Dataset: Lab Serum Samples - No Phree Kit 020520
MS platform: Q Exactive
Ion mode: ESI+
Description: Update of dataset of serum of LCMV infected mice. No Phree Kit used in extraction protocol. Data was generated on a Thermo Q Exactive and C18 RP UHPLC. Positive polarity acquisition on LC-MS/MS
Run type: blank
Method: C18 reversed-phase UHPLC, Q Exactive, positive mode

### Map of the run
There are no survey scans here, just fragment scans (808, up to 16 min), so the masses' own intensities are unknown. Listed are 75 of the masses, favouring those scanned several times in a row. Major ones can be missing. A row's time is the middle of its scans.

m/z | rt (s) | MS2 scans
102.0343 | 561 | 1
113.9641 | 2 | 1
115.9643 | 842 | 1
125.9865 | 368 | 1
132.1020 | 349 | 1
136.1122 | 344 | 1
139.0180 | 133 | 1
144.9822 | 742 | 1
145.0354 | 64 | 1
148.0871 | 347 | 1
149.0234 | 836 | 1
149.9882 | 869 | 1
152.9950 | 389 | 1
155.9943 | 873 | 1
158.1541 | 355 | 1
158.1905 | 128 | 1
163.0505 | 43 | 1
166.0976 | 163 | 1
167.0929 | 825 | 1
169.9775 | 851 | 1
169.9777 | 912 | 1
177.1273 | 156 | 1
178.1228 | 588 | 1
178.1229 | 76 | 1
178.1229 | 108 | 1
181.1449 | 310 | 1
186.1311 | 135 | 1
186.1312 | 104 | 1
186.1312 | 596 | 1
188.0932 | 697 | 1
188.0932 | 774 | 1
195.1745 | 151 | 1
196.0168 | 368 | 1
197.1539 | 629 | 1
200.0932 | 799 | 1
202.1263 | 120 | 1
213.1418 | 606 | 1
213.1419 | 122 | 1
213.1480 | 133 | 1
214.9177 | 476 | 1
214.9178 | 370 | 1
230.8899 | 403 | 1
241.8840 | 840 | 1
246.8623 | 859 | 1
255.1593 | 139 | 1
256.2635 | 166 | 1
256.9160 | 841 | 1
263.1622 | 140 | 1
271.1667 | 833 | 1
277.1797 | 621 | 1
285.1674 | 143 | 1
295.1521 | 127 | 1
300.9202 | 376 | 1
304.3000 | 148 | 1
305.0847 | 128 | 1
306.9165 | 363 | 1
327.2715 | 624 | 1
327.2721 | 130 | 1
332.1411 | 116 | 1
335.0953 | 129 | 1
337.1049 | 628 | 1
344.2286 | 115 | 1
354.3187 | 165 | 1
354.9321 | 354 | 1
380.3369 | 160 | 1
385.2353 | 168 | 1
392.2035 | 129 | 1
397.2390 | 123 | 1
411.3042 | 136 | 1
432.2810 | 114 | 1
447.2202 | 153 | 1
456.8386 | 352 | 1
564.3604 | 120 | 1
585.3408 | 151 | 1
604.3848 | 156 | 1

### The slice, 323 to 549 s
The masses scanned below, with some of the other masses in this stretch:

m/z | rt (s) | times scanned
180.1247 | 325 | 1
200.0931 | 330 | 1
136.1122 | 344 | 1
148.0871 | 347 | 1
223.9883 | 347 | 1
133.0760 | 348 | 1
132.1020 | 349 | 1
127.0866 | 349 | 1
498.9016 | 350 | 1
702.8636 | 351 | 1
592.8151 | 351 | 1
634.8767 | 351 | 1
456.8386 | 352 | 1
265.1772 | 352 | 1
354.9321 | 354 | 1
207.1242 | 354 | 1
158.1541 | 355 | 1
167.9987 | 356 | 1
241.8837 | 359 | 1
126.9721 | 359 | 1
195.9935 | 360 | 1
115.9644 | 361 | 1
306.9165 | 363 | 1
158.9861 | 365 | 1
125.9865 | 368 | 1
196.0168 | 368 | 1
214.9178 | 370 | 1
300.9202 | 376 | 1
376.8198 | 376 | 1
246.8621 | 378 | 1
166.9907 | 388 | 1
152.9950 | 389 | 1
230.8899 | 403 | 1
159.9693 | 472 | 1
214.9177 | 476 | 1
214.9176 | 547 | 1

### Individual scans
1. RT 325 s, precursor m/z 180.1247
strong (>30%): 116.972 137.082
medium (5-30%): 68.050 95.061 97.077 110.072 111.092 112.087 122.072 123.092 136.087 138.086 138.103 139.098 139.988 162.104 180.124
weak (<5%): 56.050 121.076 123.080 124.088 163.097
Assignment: Composition C8H14N5+; not identified further.
Fragment ions: 180.124: C8H14N5+ (precursor); 139.098: C6H11N4+ (C2H3N lost); 138.103: C7H12N3+ (CH2N2 lost); 137.082: C6H9N4+ (C2H5N lost); 136.087: C7H10N3+ (CH4N2 lost); 124.088: C6H10N3+ (C2H4N2 lost); 123.092: C7H11N2+ (CH3N3 lost); 122.072: C6H8N3+ (C2H6N2 lost); 121.076: C7H9N2+ (CH5N3 lost); 112.087: C5H10N3+ (C3H4N2 lost); 111.092: C6H11N2+ (C2H3N3 lost); 110.072: C5H8N3+ (C3H6N2 lost); 97.077: C5H9N2+ (C3H5N3 lost); 95.061: C5H7N2+ (C3H7N3 lost); 68.050: C4H6N+ (C4H8N4 lost); 56.050: C3H6N+ (C5H8N4 lost)

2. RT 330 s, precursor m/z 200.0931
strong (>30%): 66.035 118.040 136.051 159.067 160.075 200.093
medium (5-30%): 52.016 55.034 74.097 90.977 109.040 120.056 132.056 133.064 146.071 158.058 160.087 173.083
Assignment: Composition C10H10N5+; not identified further.
Fragment ions: 200.093: C10H10N5+ (precursor); 173.083: C9H9N4+ (HCN lost); 160.087: C9H10N3+ (CN2 lost); 160.075: C8H8N4+•; 159.067: C8H7N4+ (C2H3N lost); 146.071: C8H8N3+ (C2H2N2 lost); 133.064: C7H7N3+•; 132.056: C7H6N3+ (C3H4N2 lost); 120.056: C6H6N3+ (C4H4N2 lost); 118.040: C6H4N3+ (C4H6N2 lost); 66.035: C4H4N+ (C6H6N4 lost)

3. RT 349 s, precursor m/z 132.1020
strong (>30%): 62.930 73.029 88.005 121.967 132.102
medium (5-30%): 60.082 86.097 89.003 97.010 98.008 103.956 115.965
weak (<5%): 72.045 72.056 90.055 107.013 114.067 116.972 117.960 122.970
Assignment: Likely formula C6H14NO2 ([M]+, ion C6H14NO2+). Some main peaks are unassigned, so the spectrum may be mixed.

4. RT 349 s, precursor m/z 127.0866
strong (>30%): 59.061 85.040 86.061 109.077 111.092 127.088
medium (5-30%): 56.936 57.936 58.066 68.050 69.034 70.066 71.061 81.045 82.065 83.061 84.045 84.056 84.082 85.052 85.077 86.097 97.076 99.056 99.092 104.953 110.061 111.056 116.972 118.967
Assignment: Composition C6H11N2O+; not identified further.
Fragment ions: 127.088: C6H11N2O+ (precursor); 111.056: C5H7N2O+ (CH4 lost); 110.061: C6H8NO+ (NH3 lost); 109.077: C6H9N2+ (H2O lost); 99.092: C5H11N2+ (CO lost); 99.056: C4H7N2O+ (C2H4 lost); 97.076: C5H9N2+ (CH2O lost); 86.061: C4H8NO+ (C2H3N lost); 85.077: C4H9N2+ (C2H2O lost); 85.040: C3H5N2O+ (C3H6 lost); 84.082: C5H10N+ (HNCO lost); 84.045: C4H6NO+ (C2H5N lost); 83.061: C4H7N2+ (C2H4O lost); 82.065: C5H8N+ (CH3NO lost); 81.045: C4H5N2+ (C2H6O lost); 71.061: C3H7N2+ (C3H4O lost); 70.066: C4H8N+ (C2H3NO lost); 69.034: C4H5O+ (C2H6N2 lost); 68.050: C4H6N+ (C2H5NO lost); 59.061: C2H7N2+ (C4H4O lost); 58.066: C3H8N+ (C3H3NO lost)

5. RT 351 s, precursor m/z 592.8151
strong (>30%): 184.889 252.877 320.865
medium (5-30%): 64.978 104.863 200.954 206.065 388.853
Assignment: Reads as inorganic or metal-containing ion.

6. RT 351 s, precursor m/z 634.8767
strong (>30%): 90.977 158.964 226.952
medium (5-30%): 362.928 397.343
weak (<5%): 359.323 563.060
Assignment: Reads as salt cluster ion.

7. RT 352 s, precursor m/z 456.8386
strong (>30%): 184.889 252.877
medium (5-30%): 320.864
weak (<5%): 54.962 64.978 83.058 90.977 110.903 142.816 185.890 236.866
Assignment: Reads as inorganic or metal-containing ion.

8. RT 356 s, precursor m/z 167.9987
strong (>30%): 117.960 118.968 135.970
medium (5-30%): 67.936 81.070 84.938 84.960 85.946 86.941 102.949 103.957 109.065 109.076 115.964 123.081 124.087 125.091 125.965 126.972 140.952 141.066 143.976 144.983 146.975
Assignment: Reads as inorganic or metal-containing ion.

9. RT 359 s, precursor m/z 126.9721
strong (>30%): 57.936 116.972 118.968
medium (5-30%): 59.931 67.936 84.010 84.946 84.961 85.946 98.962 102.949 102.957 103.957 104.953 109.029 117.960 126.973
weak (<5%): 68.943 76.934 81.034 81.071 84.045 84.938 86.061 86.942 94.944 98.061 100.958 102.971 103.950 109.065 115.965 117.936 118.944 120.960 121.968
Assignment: Reads as inorganic or metal-containing ion.

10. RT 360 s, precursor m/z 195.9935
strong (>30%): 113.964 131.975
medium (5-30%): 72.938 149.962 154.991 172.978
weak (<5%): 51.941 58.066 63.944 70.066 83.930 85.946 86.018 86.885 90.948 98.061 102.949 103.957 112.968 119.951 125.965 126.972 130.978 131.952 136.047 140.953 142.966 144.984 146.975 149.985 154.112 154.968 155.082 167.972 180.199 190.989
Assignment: Reads as inorganic or metal-containing ion.

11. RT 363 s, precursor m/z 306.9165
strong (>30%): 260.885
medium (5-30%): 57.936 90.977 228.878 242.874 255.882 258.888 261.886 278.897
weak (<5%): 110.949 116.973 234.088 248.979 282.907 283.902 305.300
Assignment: Reads as inorganic or metal-containing ion.

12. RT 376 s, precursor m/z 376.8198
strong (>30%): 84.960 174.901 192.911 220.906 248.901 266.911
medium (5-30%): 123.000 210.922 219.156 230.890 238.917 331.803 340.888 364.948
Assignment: Reads as inorganic or metal-containing ion.

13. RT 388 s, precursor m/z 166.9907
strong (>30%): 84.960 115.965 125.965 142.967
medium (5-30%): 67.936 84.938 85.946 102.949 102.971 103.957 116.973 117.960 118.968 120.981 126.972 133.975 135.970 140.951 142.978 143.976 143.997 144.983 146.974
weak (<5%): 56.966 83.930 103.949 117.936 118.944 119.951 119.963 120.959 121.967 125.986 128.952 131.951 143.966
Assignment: Reads as inorganic or metal-containing ion.

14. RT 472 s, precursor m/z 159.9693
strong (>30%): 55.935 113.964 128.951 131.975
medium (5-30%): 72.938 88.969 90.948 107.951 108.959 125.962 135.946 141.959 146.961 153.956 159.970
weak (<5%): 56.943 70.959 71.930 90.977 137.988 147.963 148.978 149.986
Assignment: Reads as inorganic or metal-containing ion.

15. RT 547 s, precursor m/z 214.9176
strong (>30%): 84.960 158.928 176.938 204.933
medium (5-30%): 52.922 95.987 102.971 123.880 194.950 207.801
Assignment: Reads as inorganic or metal-containing ion.

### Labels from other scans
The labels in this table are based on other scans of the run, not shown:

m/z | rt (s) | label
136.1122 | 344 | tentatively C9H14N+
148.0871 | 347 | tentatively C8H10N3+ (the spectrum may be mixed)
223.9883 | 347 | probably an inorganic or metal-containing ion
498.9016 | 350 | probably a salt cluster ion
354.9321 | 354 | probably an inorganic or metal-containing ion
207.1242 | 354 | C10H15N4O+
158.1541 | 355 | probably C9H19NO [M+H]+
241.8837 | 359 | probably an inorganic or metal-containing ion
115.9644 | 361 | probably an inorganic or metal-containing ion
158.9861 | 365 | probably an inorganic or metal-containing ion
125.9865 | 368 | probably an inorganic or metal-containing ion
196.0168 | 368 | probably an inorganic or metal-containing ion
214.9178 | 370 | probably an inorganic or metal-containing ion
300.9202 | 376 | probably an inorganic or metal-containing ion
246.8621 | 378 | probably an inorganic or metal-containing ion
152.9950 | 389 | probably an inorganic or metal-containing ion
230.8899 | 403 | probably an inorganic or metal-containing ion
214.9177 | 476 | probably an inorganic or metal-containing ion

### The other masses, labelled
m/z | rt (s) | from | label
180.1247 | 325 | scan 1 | C8H14N5+
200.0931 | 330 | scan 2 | C10H10N5+
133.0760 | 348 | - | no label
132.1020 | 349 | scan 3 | probably C6H14NO2 [M]+ (the spectrum may be mixed)
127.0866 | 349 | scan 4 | C6H11N2O+
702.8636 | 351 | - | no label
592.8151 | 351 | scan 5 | probably an inorganic or metal-containing ion
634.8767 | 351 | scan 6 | probably a salt cluster ion
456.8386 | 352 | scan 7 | probably an inorganic or metal-containing ion
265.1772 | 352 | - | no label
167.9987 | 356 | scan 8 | probably an inorganic or metal-containing ion
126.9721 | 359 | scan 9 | probably an inorganic or metal-containing ion
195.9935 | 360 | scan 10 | probably an inorganic or metal-containing ion
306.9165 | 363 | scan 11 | probably an inorganic or metal-containing ion
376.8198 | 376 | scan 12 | probably an inorganic or metal-containing ion
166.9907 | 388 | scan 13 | probably an inorganic or metal-containing ion
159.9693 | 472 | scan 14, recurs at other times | probably an inorganic or metal-containing ion (perhaps background, or a peak's tail)
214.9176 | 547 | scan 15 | probably an inorganic or metal-containing ion